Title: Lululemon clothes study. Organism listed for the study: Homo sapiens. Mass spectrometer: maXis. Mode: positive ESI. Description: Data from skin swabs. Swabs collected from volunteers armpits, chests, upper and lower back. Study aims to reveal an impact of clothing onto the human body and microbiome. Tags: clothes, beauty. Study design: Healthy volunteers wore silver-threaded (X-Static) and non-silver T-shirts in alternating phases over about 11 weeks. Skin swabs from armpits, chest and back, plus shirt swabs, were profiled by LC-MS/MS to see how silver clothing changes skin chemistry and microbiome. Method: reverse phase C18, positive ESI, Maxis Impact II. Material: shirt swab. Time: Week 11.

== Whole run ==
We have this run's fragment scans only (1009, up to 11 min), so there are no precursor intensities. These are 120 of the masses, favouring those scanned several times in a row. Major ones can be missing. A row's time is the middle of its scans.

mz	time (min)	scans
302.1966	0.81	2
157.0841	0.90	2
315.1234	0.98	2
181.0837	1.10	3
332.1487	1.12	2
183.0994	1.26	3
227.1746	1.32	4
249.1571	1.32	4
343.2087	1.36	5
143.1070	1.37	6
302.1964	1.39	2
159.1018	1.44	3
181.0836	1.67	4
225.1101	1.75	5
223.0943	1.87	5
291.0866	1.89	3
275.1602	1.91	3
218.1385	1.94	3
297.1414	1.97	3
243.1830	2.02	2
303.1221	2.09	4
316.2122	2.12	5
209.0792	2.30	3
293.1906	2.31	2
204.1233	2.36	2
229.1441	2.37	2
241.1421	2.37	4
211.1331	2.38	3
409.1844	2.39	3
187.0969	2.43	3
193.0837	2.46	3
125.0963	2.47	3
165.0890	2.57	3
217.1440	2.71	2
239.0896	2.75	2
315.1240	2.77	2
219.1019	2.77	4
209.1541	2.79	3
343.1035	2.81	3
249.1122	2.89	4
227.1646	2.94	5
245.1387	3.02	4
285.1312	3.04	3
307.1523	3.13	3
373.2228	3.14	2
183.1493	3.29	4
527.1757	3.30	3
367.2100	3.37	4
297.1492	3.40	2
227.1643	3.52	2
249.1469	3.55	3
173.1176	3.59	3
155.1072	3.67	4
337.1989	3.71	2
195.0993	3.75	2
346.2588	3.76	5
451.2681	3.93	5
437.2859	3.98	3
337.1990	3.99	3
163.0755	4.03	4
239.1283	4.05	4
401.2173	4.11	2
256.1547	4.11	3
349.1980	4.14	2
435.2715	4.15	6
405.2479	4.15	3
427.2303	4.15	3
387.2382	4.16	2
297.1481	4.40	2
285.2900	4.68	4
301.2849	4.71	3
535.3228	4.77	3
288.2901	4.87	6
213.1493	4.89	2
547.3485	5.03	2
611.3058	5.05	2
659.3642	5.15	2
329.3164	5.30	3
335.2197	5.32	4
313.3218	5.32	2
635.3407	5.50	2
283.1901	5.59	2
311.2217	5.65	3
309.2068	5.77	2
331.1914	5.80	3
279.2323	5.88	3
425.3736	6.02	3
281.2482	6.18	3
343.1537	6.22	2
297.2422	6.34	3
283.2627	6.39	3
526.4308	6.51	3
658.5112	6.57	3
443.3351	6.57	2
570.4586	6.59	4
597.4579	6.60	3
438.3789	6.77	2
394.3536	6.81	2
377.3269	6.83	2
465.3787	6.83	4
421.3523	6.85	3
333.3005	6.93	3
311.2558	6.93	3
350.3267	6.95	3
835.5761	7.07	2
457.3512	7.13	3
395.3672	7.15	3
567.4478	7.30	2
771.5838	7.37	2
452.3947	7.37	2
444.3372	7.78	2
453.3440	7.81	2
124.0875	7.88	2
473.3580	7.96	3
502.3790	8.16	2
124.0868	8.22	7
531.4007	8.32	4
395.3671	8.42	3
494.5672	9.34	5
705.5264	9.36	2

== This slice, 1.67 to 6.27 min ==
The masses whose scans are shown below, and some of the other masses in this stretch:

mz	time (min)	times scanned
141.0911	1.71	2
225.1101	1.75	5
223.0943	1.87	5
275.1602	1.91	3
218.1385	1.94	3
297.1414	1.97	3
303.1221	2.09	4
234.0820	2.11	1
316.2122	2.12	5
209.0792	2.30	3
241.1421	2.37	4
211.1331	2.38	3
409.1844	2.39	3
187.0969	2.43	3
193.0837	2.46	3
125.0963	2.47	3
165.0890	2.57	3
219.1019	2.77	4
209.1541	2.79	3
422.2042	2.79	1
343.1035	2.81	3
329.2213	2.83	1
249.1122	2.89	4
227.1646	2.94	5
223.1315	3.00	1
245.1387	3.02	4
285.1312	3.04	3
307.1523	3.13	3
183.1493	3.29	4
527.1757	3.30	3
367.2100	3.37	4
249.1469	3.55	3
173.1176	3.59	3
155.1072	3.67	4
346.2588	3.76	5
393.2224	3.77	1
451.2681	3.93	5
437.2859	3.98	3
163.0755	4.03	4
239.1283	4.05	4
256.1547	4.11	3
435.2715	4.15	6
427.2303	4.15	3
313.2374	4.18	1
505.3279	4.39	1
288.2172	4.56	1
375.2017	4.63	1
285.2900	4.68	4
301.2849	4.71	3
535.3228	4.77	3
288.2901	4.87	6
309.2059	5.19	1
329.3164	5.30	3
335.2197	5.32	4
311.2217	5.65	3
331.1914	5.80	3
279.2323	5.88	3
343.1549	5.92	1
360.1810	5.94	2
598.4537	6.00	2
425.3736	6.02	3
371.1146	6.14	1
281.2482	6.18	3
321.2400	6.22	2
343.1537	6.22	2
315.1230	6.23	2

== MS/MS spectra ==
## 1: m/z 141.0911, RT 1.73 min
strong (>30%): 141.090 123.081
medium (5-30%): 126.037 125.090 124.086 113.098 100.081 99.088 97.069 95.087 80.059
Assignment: Likely formula C8H12O2 ([M+H]+, ion C8H13O2+).

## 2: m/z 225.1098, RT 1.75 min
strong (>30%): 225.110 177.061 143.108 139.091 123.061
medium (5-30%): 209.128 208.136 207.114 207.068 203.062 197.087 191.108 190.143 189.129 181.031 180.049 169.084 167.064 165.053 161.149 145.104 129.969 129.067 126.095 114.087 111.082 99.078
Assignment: Tentative composition C10H18NaO4+. This spectrum alone may not be enough to confirm it. Much of the strong signal is not assigned to this ion.

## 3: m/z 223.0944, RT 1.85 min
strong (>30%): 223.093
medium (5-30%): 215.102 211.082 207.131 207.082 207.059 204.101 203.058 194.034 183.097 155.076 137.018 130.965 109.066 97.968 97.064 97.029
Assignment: Tentative composition C10H16NaO4+. This scan alone may not settle the call.

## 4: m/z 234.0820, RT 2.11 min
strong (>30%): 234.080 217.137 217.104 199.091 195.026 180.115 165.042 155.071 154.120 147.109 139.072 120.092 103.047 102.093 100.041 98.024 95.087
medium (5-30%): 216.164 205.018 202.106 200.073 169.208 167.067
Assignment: Low-mass fragments fit 102.093 C5H12NO+, 100.041 C4H6NO2+, 95.087 C7H11+.

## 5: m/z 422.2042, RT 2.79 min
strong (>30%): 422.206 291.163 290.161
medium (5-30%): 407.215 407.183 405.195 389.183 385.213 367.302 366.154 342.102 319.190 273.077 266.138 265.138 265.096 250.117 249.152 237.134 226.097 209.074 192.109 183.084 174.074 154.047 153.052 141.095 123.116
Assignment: Mass differences fit C5H8O4 to 290.161.

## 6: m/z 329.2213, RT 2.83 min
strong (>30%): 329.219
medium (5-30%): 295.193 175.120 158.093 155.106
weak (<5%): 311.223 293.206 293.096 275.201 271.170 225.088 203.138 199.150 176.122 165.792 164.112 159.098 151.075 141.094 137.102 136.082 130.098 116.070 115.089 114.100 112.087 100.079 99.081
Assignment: Tentative composition C15H29N4O4+. This scan alone may not settle the call.
Annotated peaks: 99.081 = C6H11O+ | 112.087 = C5H10N3+ | 116.070 = C5H10NO2+ | 130.098 = C5H12N3O+ loss of C10H17NO3 | 151.075 = C9H11O2+ loss of C6H18N4O2 | 155.106 = C9H15O2+ loss of C6H14N4O2 | 158.093 = C6H12N3O2+ loss of C9H17NO2 | 175.120 = C6H15N4O2+ loss of C9H14O2 | 203.138 = C9H19N2O3+ loss of C6H10N2O | 329.219 = precursor

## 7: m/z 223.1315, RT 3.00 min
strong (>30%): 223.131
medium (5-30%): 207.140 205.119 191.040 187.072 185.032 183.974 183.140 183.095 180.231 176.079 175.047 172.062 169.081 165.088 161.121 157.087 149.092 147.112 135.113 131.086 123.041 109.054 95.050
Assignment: Formula candidates: C13H19O3+, score 0.26. Low-mass fragments fit 147.112 C6H15N2O2+.

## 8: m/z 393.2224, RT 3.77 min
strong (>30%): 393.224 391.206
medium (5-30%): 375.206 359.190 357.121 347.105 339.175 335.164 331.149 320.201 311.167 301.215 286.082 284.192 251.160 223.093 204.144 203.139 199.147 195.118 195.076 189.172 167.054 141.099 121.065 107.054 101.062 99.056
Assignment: Low-mass fragments fit 101.062 C5H9O2+, 99.056 C4H7N2O+.

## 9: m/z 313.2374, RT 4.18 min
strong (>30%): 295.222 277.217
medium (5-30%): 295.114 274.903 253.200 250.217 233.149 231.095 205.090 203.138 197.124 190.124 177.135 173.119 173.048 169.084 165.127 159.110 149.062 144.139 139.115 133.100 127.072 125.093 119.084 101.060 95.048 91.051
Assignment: Tentative composition C18H33O4+. This scan alone may not settle the call. Much of the strong signal is not assigned to this ion.

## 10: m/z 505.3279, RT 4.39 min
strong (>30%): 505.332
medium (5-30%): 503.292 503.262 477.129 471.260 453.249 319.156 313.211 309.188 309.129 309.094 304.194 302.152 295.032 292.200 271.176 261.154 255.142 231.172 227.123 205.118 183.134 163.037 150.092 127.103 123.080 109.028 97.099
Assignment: Tentative composition C24H50NaO9+. This ion alone may not settle the call. Much of the strong signal is not assigned to this ion.

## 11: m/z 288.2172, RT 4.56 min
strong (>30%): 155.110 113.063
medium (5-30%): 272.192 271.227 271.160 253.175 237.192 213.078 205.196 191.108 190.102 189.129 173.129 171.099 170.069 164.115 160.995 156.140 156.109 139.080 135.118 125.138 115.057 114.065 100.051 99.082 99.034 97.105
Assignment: Tentative composition C15H30NO4+. This scan alone may not settle the call. Much of the strong signal is not assigned to this ion.

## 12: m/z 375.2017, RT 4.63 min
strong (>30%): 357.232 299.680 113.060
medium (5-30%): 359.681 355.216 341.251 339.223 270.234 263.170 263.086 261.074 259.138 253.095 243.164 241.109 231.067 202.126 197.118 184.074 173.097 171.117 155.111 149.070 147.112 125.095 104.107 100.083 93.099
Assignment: Mass differences fit HCl to 339.223. Low-mass fragments fit 147.112 C6H15N2O2+, 104.107 C5H14NO+. Possible markers: 104.107 (choline).

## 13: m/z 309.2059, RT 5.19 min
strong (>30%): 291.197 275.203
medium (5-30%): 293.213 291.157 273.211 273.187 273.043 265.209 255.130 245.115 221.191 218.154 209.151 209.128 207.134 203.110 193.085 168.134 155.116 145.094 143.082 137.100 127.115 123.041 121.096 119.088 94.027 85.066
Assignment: Tentative composition C18H29O4+. Much of the strong signal is not assigned to this ion.

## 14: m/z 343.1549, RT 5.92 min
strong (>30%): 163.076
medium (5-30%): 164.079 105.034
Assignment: [M+H]+ of C20H22O5; best candidate, uncertain: Di(propylene glycol) dibenzoate, CC(COCC(C)OC(=O)c1ccccc1)OC(=O)c1ccccc1. Likely class: Benzene and substituted derivatives.
Annotated peaks: 105.034 = C7H5O+ | 163.076 = C10H11O2+ loss of C10H12O3
Chance of each structure for C20H22O5 [M+H]+: 61% Di(propylene glycol) dibenzoate, CC(COCC(C)OC(=O)c1ccccc1)OC(=O)c1ccccc1 | 11% 2-(2-benzoyloxypropoxy)propyl benzoate, CC(COC(=O)c1ccccc1)OCC(C)OC(=O)c1ccccc1 | 10% 3-(3-benzoyloxypropoxy)propyl benzoate, O=C(OCCCOCCCOC(=O)c1ccccc1)c1ccccc1 | 9% 2-(1-benzoyloxypropan-2-yloxy)propyl benzoate, CC(COC(=O)c1ccccc1)OC(C)COC(=O)c1ccccc1 | 9% other

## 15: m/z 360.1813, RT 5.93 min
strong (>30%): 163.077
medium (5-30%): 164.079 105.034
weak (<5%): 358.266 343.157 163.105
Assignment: Comes out with scan 14, and together they fit one molecule, C20H22O5, as [M+H]+ there and [M+NH4]+ here. [M+NH4]+ of C20H22O5; best candidate, uncertain: Di(propylene glycol) dibenzoate, CC(COCC(C)OC(=O)c1ccccc1)OC(=O)c1ccccc1. Likely class: Benzene and substituted derivatives.
Annotated peaks: 105.034 = C7H5O+ | 163.077 = C10H11O2+ loss of C10H15NO3 | 343.157 = C20H23O5+ loss of NH3
Chance of each structure for C20H22O5 [M+NH4]+: 60% Di(propylene glycol) dibenzoate, CC(COCC(C)OC(=O)c1ccccc1)OC(=O)c1ccccc1 | 14% 2-(2-benzoyloxypropoxy)propyl benzoate, CC(COC(=O)c1ccccc1)OCC(C)OC(=O)c1ccccc1 | 6% 2-(1-benzoyloxypropan-2-yloxy)propyl benzoate, CC(COC(=O)c1ccccc1)OC(C)COC(=O)c1ccccc1 | 4% 3-(3-benzoyloxypropoxy)propyl benzoate, O=C(OCCCOCCCOC(=O)c1ccccc1)c1ccccc1 | 16% other

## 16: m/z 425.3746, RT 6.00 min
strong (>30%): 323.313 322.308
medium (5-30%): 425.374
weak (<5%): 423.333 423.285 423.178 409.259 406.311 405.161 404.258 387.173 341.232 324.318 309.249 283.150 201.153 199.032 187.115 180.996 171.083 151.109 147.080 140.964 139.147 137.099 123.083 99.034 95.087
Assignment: Likely formula C25H48N2O3 ([M+H]+, ion C25H49N2O3+). This scan alone may not settle the call.
Annotated peaks: 322.308 = C21H40NO+ loss of C4H9NO2 | 425.374 = precursor
Chance of each structure: 32% CCCCCCCCC=CCCCCCCCC(=O)NCCC[N+](C)(C)CC(=O)[O-] as [M+H]+ | 11% CCCCCCCCC=CCCCCCCCC(=O)NCCC[N+](C)(C)CC(=O)O as [M]+ | 57% other

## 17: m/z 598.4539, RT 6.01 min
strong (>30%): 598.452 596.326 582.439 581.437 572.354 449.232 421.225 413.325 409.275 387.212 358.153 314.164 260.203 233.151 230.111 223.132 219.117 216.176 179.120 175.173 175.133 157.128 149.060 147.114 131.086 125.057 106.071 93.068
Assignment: Ion formula C30H64NO10+; adduct and structure open. This scan alone may not settle the call.

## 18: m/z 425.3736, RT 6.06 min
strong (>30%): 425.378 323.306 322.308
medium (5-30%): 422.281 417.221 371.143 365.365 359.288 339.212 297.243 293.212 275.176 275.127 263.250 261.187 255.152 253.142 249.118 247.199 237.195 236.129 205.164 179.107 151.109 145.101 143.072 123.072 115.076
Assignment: Tentative composition C25H49N2O3+. This scan alone may not settle the call. Much of the strong signal is not assigned to this ion.

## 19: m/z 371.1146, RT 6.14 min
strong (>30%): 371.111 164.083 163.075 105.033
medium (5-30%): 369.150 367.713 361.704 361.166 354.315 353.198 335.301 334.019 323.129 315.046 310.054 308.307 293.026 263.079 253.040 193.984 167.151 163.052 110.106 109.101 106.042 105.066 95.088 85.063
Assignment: Formula candidates: C19H20N2O4P+, score 0.30.

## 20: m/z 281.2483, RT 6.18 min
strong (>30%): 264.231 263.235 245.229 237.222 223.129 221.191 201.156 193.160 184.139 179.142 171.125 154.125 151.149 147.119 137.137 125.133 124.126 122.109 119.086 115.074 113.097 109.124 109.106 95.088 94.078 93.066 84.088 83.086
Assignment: Tentative composition C18H33O2+.
Annotated peaks: 83.086 = C6H11+ loss of C12H22O2 | 113.097 = C7H13O+ loss of C11H20O | 115.074 = C6H11O2+ loss of C12H22 | 119.086 = C9H11+ | 125.133 = C9H17+ loss of C9H16O2 | 147.119 = C11H15+ | 151.149 = C11H19+ loss of C7H14O2 | 179.142 = C12H19O+ loss of C6H14O | 193.160 = C13H21O+ loss of C5H12O | 221.191 = C15H25O+ loss of C3H8O | 237.222 = C16H29O+ loss of C2H4O | 245.229 = C18H29+ loss of 2 H2O | 263.235 = C18H31O+ loss of H2O

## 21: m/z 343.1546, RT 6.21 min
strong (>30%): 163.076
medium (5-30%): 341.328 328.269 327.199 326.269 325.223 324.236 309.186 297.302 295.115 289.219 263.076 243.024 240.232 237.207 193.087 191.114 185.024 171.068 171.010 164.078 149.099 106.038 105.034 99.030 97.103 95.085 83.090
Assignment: Likely Di(propylene glycol) dibenzoate, CC(COCC(C)OC(=O)c1ccccc1)OC(=O)c1ccccc1 or a close isomer (C20H22O5, [M+H]+). Much of the strong signal is not assigned to this ion.

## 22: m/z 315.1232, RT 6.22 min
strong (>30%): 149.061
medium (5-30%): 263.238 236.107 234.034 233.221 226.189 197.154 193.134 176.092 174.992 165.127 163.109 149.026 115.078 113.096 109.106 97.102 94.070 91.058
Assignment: Tentative composition C18H19O5+. This scan alone may not settle the call. Much of the strong signal is not assigned to this ion.

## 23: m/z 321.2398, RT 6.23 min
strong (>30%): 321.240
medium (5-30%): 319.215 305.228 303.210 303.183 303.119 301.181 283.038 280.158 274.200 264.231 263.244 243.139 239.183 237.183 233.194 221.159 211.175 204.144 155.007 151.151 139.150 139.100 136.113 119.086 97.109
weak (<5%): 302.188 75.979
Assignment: Low-mass fragments fit 139.150 C10H19+, 136.113 C9H14N+.

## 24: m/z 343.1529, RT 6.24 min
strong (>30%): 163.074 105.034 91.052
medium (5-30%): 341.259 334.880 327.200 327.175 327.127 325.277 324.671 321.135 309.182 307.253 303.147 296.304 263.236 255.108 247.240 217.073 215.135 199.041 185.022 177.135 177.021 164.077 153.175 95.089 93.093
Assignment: Tentative composition C20H23O5+. Much of the strong signal is not assigned to this ion.

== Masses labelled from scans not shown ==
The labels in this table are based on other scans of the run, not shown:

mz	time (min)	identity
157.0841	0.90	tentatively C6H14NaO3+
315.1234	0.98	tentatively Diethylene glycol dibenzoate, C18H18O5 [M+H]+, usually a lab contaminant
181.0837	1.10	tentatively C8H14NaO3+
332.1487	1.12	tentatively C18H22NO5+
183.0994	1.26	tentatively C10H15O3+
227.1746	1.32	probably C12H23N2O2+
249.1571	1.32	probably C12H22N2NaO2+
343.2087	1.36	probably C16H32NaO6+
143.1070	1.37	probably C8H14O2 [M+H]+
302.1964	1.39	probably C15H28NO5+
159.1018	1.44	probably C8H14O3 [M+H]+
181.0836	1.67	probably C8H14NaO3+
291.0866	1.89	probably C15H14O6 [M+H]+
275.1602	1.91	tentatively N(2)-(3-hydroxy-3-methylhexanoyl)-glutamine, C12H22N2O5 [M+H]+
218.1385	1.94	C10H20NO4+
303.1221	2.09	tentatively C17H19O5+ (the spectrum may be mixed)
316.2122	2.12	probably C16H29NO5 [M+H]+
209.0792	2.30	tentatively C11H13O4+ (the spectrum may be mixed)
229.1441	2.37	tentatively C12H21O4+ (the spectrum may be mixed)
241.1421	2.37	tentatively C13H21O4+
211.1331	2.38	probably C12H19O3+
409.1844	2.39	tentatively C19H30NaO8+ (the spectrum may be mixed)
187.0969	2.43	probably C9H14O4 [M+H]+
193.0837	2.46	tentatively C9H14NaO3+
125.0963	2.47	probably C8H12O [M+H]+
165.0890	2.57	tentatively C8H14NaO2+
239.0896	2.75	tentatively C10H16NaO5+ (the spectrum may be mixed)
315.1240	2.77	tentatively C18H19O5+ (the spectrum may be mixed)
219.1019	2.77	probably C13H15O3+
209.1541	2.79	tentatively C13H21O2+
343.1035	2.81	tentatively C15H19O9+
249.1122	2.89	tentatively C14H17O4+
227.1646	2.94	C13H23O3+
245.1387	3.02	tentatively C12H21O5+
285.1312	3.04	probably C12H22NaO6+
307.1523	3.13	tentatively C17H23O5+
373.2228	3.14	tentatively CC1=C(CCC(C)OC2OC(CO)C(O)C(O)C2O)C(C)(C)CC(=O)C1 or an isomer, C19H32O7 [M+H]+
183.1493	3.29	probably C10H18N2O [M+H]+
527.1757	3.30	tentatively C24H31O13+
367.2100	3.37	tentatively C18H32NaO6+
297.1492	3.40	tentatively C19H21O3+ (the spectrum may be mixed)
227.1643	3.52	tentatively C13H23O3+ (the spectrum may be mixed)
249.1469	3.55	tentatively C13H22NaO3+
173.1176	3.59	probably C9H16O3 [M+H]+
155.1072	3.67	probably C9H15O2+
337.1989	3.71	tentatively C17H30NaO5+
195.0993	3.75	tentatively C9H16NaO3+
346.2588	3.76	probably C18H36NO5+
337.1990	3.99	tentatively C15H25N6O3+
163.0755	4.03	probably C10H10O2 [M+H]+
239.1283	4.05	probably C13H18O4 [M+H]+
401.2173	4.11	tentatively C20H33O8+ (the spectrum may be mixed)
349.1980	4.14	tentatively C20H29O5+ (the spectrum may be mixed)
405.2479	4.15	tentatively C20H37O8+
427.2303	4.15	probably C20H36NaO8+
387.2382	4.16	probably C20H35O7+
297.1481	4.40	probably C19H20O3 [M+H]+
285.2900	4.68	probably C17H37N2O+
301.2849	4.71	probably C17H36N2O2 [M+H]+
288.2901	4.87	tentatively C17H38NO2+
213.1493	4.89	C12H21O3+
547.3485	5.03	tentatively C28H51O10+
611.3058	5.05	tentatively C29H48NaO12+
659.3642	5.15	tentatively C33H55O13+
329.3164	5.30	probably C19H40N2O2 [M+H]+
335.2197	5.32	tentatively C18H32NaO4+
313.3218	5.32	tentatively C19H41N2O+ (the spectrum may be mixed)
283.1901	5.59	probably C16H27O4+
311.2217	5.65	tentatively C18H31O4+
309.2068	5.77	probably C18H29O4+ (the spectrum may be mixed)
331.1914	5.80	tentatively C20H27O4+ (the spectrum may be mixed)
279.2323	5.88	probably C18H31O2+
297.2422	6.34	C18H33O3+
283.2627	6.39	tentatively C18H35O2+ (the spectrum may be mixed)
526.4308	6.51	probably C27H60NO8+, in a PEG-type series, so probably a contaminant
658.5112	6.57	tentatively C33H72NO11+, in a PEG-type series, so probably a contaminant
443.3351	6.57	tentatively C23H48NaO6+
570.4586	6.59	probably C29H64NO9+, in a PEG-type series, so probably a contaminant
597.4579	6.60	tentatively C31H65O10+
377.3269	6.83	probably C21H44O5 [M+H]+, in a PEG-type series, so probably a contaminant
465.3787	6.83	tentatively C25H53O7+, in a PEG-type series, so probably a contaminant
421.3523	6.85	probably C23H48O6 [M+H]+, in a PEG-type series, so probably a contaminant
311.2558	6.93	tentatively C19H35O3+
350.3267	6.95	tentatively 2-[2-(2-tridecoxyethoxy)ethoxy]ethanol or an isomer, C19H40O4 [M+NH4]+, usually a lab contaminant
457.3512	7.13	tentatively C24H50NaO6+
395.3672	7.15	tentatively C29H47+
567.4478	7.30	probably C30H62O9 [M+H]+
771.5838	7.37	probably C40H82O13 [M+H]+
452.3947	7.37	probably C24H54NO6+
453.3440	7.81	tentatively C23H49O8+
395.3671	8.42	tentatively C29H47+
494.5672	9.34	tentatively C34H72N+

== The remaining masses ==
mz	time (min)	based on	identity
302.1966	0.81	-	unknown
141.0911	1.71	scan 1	probably C8H12O2 [M+H]+
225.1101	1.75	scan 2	tentatively C10H18NaO4+ (the spectrum may be mixed)
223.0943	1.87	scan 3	tentatively C10H16NaO4+
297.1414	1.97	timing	probably [M+Na]+ of the molecule that gives 275.1602 (tentatively N(2)-(3-hydroxy-3-methylhexanoyl)-glutamine)
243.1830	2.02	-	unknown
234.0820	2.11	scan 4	unknown
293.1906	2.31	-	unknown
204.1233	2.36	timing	probably [M+NH4]+ of the molecule that gives 187.0969 (C9H14O4)
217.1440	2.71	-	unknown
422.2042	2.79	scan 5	unknown
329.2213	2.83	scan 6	tentatively C15H29N4O4+
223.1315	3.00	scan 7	unknown
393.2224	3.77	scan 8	unknown
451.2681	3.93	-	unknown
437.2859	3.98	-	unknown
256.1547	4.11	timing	probably [M+NH4]+ of the molecule that gives 239.1283 (C13H18O4)
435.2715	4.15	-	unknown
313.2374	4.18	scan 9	tentatively C18H33O4+ (the spectrum may be mixed)
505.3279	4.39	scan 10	tentatively C24H50NaO9+ (the spectrum may be mixed)
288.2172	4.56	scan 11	tentatively C15H30NO4+ (the spectrum may be mixed)
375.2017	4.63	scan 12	unknown
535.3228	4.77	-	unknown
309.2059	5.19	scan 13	tentatively C18H29O4+ (the spectrum may be mixed)
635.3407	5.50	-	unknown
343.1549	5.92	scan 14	tentatively Di(propylene glycol) dibenzoate, C20H22O5 [M+H]+, usually a lab contaminant
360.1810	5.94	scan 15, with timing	probably [M+NH4]+ of the molecule that gives 343.1549 (tentatively Di(propylene glycol) dibenzoate), usually a lab contaminant
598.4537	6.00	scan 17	probably C30H64NO10+
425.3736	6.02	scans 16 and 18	probably C25H48N2O3 [M+H]+
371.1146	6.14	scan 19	unknown
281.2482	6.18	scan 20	tentatively C18H33O2+
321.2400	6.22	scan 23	unknown
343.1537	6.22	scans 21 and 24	likely Di(propylene glycol) dibenzoate or an isomer, C20H22O5 [M+H]+ (the spectrum may be mixed), usually a lab contaminant
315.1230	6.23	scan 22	tentatively C18H19O5+ (the spectrum may be mixed)
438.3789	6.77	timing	probably [M+NH4]+ of the molecule that gives 421.3523 (C23H48O6), in a PEG-type series, so probably a contaminant
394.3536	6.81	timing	probably [M+NH4]+ of the molecule that gives 377.3269 (C21H44O5), in a PEG-type series, so probably a contaminant
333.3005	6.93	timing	probably [M+H]+ of the molecule that gives 350.3267 (tentatively 2-[2-(2-tridecoxyethoxy)ethoxy]ethanol or an isomer), usually a lab contaminant
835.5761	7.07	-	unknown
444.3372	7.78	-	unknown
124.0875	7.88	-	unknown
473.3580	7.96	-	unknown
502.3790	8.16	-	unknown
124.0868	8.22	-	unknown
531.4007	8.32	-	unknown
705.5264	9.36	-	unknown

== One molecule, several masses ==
- At 1.91 min, 2 masses probably come from one molecule, tentatively N(2)-(3-hydroxy-3-methylhexanoyl)-glutamine (C12H22N2O5): 275.1602 [M+H]+ and 297.1414 [M+Na]+.
- At 2.43 min, 2 masses probably come from one molecule, C9H14O4: 187.0969 [M+H]+ and 204.1233 [M+NH4]+.
- At 4.05 min, 2 masses probably come from one molecule, C13H18O4: 239.1283 [M+H]+ and 256.1547 [M+NH4]+.
- At 5.92 min, 2 masses probably come from one molecule, tentatively Di(propylene glycol) dibenzoate (C20H22O5), usually a lab contaminant: 343.1549 [M+H]+ and 360.1810 [M+NH4]+.
- At 6.83 min, 2 masses probably come from one molecule, C21H44O5, in a PEG-type series, so probably a contaminant: 377.3269 [M+H]+ and 394.3536 [M+NH4]+.
- At 6.85 min, 2 masses probably come from one molecule, C23H48O6, in a PEG-type series, so probably a contaminant: 421.3523 [M+H]+ and 438.3789 [M+NH4]+.
- At 6.95 min, 2 masses probably come from one molecule, tentatively 2-[2-(2-tridecoxyethoxy)ethoxy]ethanol or an isomer (C19H40O4), usually a lab contaminant: 350.3267 [M+NH4]+ and 333.3005 [M+H]+.